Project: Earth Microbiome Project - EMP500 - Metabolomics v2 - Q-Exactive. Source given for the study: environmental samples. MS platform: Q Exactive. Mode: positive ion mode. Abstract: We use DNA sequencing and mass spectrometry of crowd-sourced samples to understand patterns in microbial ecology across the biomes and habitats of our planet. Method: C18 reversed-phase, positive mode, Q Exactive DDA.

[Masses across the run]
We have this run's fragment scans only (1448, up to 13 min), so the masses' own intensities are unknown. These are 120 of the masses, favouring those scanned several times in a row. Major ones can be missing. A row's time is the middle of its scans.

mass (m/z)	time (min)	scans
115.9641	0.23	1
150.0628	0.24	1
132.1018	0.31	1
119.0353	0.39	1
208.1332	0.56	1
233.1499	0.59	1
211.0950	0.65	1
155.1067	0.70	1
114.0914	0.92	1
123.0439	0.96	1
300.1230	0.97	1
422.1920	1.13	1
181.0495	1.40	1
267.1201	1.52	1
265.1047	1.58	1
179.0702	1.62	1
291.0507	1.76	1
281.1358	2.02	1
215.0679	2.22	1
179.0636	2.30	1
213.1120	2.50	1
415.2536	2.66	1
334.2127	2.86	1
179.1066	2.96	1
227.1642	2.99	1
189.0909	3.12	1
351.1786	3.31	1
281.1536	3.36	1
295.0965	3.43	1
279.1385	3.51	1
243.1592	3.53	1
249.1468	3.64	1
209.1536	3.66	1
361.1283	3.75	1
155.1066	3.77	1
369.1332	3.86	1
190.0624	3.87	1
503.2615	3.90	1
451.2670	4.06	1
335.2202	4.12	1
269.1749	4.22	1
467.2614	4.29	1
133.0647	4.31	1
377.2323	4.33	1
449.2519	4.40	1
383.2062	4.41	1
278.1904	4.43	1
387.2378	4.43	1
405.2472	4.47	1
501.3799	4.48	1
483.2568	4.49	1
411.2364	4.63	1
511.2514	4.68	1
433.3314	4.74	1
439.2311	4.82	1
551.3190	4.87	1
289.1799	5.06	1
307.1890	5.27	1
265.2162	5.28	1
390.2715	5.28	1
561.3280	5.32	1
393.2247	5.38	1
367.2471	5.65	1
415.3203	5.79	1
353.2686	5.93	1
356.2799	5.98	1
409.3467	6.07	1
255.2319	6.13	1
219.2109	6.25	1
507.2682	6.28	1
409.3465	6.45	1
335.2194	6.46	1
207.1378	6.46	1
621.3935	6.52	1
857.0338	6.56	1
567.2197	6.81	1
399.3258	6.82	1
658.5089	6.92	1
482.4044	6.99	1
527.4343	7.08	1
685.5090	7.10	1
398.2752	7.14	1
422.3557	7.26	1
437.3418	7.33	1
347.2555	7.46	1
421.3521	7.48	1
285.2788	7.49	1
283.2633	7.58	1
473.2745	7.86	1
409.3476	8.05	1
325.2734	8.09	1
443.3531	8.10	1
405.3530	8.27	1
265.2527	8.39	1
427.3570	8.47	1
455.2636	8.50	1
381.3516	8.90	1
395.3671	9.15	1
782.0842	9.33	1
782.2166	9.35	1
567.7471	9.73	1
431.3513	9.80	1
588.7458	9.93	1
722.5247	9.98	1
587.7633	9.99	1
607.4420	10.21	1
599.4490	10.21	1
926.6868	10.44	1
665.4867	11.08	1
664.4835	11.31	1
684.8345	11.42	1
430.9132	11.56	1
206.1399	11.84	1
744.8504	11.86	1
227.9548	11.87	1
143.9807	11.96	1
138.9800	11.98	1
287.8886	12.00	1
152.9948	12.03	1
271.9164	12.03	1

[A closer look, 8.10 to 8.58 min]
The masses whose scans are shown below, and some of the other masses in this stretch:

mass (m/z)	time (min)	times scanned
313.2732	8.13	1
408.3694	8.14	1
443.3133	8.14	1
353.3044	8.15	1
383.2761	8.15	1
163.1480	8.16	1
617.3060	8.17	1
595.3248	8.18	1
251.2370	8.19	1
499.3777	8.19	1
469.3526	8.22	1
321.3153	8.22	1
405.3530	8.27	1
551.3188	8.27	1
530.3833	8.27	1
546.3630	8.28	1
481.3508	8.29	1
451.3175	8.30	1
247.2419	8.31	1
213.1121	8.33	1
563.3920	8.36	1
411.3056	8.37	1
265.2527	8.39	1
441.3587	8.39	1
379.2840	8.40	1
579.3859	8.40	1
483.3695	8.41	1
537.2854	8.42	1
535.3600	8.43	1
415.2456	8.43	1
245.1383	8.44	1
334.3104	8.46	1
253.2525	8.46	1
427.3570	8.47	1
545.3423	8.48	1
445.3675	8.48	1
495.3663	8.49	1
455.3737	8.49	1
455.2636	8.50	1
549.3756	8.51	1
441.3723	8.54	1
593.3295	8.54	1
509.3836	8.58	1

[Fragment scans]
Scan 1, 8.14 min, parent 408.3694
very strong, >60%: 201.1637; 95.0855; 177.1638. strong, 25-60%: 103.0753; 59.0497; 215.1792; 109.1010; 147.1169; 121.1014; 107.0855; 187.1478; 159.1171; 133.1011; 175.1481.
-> Tentatively 1-[2-[2-[2-(2-methoxyethoxy)ethoxy]ethoxy]ethoxy]tridecane, CCCCCCCCCCCCCOCCOCCOCCOCCOC or a related isomer (C22H46O5, [M+NH4]+). This scan alone may not settle the call. (p = 0.51).
Assigned peaks:
- 215.1792 = C16H23+
- 201.1637 = C15H21+
- 187.1478 = C14H19+
- 177.1638 = C13H21+
- 175.1481 = C13H19+
- 159.1171 = C12H15+
- 147.1169 = C11H15+
- 133.1011 = C10H13+
- 109.1010 = C8H13+
- 107.0855 = C8H11+
- 103.0753 = C5H11O2+
- 95.0855 = C7H11+
- 59.0497 = C3H7O+

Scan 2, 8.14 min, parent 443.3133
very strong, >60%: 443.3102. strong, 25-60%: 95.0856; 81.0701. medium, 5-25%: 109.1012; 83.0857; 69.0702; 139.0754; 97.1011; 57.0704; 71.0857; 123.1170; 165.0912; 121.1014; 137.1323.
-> Fragments with one fitting formula: 165.0912 C10H13O2+, 139.0754 C8H11O2+, 137.1323 C10H17+, 123.1170 C9H15+, 109.1012 C8H13+, 97.1011 C7H13+, 95.0856 C7H11+, 83.0857 C6H11+, 81.0701 C6H9+, 71.0857 C5H11+, 69.0702 C5H9+, 57.0704 C4H9+. Candidate ion formulas, none certain: C26H44NaO4+ 0.34.

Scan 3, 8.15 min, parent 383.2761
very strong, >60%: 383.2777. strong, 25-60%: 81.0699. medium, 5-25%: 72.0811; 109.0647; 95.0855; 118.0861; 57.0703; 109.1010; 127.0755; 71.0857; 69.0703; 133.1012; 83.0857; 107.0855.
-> Ion formula probably C20H40NaO5+. Another ion of the same compound would help confirm this. (p = 0.54).
Assigned peaks:
- 383.2777 = C20H40NaO5+ (precursor)
- 133.1012 = C10H13+
- 127.0755 = C7H11O2+
- 109.1010 = C8H13+
- 109.0647 = C7H9O+
- 107.0855 = C8H11+
- 95.0855 = C7H11+
- 83.0857 = C6H11+
- 81.0699 = C6H9+
- 71.0857 = C5H11+
- 69.0703 = C5H9+
- 57.0703 = C4H9+

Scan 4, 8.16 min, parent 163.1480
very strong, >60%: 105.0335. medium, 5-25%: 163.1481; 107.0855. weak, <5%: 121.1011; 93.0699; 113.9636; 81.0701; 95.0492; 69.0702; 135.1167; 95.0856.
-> Ion formula C12H19+; adduct and structure open. Much of the strong signal is not assigned to this ion.

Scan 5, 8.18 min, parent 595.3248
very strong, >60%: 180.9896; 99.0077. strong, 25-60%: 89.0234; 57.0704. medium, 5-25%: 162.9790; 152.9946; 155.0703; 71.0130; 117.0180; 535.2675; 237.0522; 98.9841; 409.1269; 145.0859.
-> Ion formula probably C28H52O11P+. (p = 0.65).
Assigned peaks:
- 535.2675 = C25H44O10P+ (C3H8O lost)
- 409.1269 = C16H26O10P+
- 237.0522 = C8H14O6P+
- 180.9896 = C4H6O6P+
- 162.9790 = C4H4O5P+
- 155.0703 = C8H11O3+
- 152.9946 = C3H6O5P+
- 145.0859 = C7H13O3+
- 117.0180 = C4H5O4+
- 99.0077 = C4H3O3+
- 98.9841 = H4O4P+
- 89.0234 = C3H5O3+
- 71.0130 = C3H3O2+
- 57.0704 = C4H9+

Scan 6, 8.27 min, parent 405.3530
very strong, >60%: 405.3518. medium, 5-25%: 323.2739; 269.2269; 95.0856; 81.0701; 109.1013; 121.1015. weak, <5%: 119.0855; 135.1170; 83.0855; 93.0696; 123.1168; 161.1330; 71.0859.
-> Ion formula C30H45+; adduct and structure open. This scan alone may not settle the call. (p = 0.92).
Assigned peaks:
- 405.3518 = C30H45+ (precursor)
- 323.2739 = C24H35+ (C6H10 lost)
- 269.2269 = C20H29+
- 161.1330 = C12H17+
- 135.1170 = C10H15+
- 123.1168 = C9H15+
- 119.0855 = C9H11+
- 109.1013 = C8H13+
- 95.0856 = C7H11+
- 93.0696 = C7H9+
- 83.0855 = C6H11+
- 81.0701 = C6H9+
- 71.0859 = C5H11+

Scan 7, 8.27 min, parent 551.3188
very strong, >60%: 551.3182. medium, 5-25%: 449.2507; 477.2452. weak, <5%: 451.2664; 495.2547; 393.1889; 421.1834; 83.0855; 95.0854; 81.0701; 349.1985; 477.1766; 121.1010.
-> C28H48NaO9+; most likely C28H48O9 as [M+Na]+. No structure assigned. Another ion of the same compound would help confirm this. (p = 0.82).
Assigned peaks:
- 551.3182 = C28H48NaO9+ (precursor)
- 495.2547 = C24H40NaO9+ (C4H8 lost)
- 477.2452 = C24H38NaO8+ (C4H10O lost)
- 451.2664 = C23H40NaO7+
- 449.2507 = C23H38NaO7+
- 421.1834 = C20H30NaO8+
- 393.1889 = C19H30NaO7+
- 95.0854 = C7H11+
- 83.0855 = C6H11+
- 81.0701 = C6H9+

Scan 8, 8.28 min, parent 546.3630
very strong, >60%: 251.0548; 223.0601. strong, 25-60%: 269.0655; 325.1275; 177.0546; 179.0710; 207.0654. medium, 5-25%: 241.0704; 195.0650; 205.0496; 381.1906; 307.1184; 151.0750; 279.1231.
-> Appears at about the same time as scan 7, and the two masses fit one molecule, C28H48O9, as [M+Na]+ there and [M+NH4]+ here. That would make the ion C28H52NO9+.
Assigned peaks:
- 279.1231 = C15H19O5+
- 269.0655 = C12H13O7+
- 251.0548 = C12H11O6+
- 241.0704 = C11H13O6+
- 223.0601 = C11H11O5+
- 207.0654 = C11H11O4+
- 205.0496 = C11H9O4+
- 195.0650 = C10H11O4+
- 179.0710 = C10H11O3+
- 177.0546 = C10H9O3+
- 151.0750 = C9H11O2+

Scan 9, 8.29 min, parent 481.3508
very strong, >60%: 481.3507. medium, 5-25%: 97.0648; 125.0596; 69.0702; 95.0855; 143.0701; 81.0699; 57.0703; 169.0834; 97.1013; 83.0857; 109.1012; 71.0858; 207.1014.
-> Ion formula probably C28H49O6+. This scan alone may not settle the call. (p = 0.52).
Assigned peaks:
- 481.3507 = C28H49O6+ (precursor)
- 207.1014 = C12H15O3+
- 143.0701 = C7H11O3+
- 125.0596 = C7H9O2+
- 109.1012 = C8H13+
- 97.1013 = C7H13+
- 97.0648 = C6H9O+
- 95.0855 = C7H11+
- 83.0857 = C6H11+
- 81.0699 = C6H9+
- 71.0858 = C5H11+
- 69.0702 = C5H9+
- 57.0703 = C4H9+

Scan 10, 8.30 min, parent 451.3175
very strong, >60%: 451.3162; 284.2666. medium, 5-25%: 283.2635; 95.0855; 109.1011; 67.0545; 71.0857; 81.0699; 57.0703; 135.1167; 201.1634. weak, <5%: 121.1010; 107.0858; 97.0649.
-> C28H44NaO3+; most likely C28H44O3 as [M+Na]+. No structure assigned. Another ion of the same compound would help confirm this. (p = 0.71).
Assigned peaks:
- 451.3162 = C28H44NaO3+ (precursor)
- 283.2635 = C18H35O2+
- 201.1634 = C15H21+
- 135.1167 = C10H15+
- 109.1011 = C8H13+
- 107.0858 = C8H11+
- 97.0649 = C6H9O+
- 95.0855 = C7H11+
- 81.0699 = C6H9+
- 71.0857 = C5H11+
- 67.0545 = C5H7+
- 57.0703 = C4H9+

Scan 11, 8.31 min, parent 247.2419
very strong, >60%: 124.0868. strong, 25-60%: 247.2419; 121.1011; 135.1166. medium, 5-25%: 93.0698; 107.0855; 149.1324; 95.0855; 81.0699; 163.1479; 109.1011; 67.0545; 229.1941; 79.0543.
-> Ion formula C18H31+; adduct and structure open. (p = 1.00).
Possible structures (probability):
- octadeca-7,9,12-trien-6-ol, CCCCCC=CCC=CC=CC(O)CCCCC as [M+H-H2O]+ 0.16
- octadeca-9,12,15-trien-8-ol, CCC=CCC=CCC=CC(O)CCCCCCC as [M+H-H2O]+ 0.08
- octadeca-3,6,9,12-tetraene, CCC=CCC=CCC=CCC=CCCCCC as [M+H]+ 0.06
- something else 0.70
Assigned peaks:
- 247.2419 = C18H31+ (precursor)
- 163.1479 = C12H19+ (C6H12 lost)
- 149.1324 = C11H17+ (C7H14 lost)
- 135.1166 = C10H15+
- 109.1011 = C8H13+
- 107.0855 = C8H11+
- 95.0855 = C7H11+
- 93.0698 = C7H9+
- 81.0699 = C6H9+
- 79.0543 = C6H7+
- 67.0545 = C5H7+

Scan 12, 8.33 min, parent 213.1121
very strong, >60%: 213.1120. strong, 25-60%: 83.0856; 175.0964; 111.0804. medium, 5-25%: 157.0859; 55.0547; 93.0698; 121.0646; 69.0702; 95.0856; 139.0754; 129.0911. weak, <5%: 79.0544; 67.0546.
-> C11H17O4+; most likely C11H16O4 as [M+H]+. No structure assigned. (p = 0.75).
Possible structures (probability):
- 8-oxo-8-prop-2-ynoxyoctanoic acid, C#CCOC(=O)CCCCCCC(=O)O as [M+H]+ 0.15
- 8-(oxiran-2-ylmethoxy)-8-oxooctanoic acid, O=C(O)CCCCCCC(=O)OCC1CO1 as [M+H-H2O]+ 0.07
- something else 0.78
Assigned peaks:
- 213.1120 = C11H17O4+ (precursor)
- 175.0964 = C8H15O4+ (C3H2 lost)
- 157.0859 = C8H13O3+ (C3H4O lost)
- 139.0754 = C8H11O2+ (C3H6O2 lost)
- 129.0911 = C7H13O2+ (C4H4O2 lost)
- 121.0646 = C8H9O+ (C3H8O3 lost)
- 111.0804 = C7H11O+
- 95.0856 = C7H11+
- 93.0698 = C7H9+
- 83.0856 = C6H11+
- 79.0544 = C6H7+
- 69.0702 = C5H9+
- 67.0546 = C5H7+
- 55.0547 = C4H7+

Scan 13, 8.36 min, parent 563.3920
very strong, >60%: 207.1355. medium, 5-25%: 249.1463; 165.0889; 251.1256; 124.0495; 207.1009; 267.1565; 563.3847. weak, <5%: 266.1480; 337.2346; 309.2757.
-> Candidate ion formulas, none certain: C31H56NaO7+ 0.34.

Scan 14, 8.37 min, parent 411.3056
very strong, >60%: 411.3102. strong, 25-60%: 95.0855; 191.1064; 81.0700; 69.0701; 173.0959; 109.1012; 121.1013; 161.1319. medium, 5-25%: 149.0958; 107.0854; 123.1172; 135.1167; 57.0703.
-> Fragments with one fitting formula: 161.1319 C12H17+, 149.0958 C10H13O+, 135.1167 C10H15+, 123.1172 C9H15+, 109.1012 C8H13+, 107.0854 C8H11+, 95.0855 C7H11+, 81.0700 C6H9+, 69.0701 C5H9+, 57.0703 C4H9+.

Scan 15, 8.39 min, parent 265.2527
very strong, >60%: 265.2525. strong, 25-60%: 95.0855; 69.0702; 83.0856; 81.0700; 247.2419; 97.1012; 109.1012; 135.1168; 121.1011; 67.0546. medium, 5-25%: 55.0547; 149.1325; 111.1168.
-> [M+H-H2O]+ of FA 18:1, C18H34O2; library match, given at the level the spectrum supports. Double-bond position and branching are not determined. Class: fatty acid.
Assigned peaks:
- 265.2525 = C18H33O+ (precursor)
- 247.2419 = C18H31+ (H2O lost)
- 149.1325 = C11H17+
- 135.1168 = C10H15+
- 111.1168 = C8H15+
- 109.1012 = C8H13+
- 97.1012 = C7H13+
- 95.0855 = C7H11+
- 83.0856 = C6H11+
- 81.0700 = C6H9+
- 69.0702 = C5H9+
- 67.0546 = C5H7+
- 55.0547 = C4H7+

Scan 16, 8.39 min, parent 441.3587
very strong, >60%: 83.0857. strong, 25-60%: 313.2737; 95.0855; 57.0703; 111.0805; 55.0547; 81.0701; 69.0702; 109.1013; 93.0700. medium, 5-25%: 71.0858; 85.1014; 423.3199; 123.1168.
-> Fragments with one fitting formula: 123.1168 C9H15+, 111.0805 C7H11O+, 109.1013 C8H13+, 95.0855 C7H11+, 93.0700 C7H9+, 85.1014 C6H13+, 83.0857 C6H11+, 81.0701 C6H9+, 71.0858 C5H11+, 69.0702 C5H9+, 57.0703 C4H9+, 55.0547 C4H7+. Candidate ion formulas, none certain: C26H49O5+ 0.49.

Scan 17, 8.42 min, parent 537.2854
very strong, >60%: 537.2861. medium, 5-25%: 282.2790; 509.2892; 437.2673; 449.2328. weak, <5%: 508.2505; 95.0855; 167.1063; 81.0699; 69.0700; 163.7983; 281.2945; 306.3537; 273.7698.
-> Ion formula probably C33H37N4O3+. This scan alone may not settle the call.

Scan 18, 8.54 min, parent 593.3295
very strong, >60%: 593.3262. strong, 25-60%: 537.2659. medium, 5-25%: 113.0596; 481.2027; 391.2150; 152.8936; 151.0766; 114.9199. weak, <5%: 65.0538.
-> C30H50NaO10+; most likely C30H50O10 as [M+Na]+. No structure assigned. This scan alone may not settle the call. (p = 0.89).
Assigned peaks:
- 593.3262 = C30H50NaO10+ (precursor)
- 537.2659 = C26H42NaO10+ (C4H8 lost)
- 481.2027 = C22H34NaO10+
- 113.0596 = C6H9O2+

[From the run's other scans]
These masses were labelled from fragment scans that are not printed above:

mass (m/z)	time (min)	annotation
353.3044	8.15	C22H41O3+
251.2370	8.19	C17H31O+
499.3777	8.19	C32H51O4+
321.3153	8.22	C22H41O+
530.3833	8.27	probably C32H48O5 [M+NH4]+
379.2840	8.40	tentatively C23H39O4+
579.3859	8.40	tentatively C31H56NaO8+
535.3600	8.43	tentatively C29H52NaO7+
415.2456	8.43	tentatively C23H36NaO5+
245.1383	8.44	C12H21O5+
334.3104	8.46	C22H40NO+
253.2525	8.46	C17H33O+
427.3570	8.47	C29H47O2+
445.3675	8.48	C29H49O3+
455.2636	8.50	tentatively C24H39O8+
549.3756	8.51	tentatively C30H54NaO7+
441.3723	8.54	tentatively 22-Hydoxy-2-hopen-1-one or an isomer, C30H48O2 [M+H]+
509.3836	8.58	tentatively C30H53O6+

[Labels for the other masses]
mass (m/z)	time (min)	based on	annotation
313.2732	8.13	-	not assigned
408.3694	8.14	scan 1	tentatively 1-[2-[2-[2-(2-methoxyethoxy)ethoxy]ethoxy]ethoxy]tridecane or an isomer, C22H46O5 [M+NH4]+, usually a lab contaminant
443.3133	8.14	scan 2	not assigned
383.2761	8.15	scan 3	tentatively C20H40NaO5+
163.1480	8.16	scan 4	probably C12H19+ (the spectrum may be mixed)
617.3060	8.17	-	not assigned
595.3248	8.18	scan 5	tentatively C28H52O11P+
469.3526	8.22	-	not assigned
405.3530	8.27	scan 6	probably C30H45+
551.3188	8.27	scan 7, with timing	probably [M+Na]+ of the molecule that gives 546.3630 (C28H48O9)
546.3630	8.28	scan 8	probably C28H48O9 [M+NH4]+
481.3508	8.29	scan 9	tentatively C28H49O6+
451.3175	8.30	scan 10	probably C28H44O3 [M+Na]+
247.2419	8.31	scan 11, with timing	probably [M+H-2H2O]+ of the molecule that gives 265.2527 (putatively FA 18:1)
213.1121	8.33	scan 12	probably C11H16O4 [M+H]+
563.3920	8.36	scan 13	not assigned
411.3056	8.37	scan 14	not assigned
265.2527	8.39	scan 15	putatively FA 18:1, C18H34O2 [M+H-H2O]+
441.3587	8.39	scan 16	not assigned
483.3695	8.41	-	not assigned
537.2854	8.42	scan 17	tentatively C33H37N4O3+
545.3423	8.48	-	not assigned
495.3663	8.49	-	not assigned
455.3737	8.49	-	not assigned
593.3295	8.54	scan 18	probably C30H50O10 [M+Na]+

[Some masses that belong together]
- At 8.28 min, 2 masses probably come from one molecule, C28H48O9: 546.3630 [M+NH4]+ and 551.3188 [M+Na]+.
- At 8.39 min, 2 masses probably come from one molecule, putatively FA 18:1 (C18H34O2): 265.2527 [M+H-H2O]+ and 247.2419 [M+H-2H2O]+.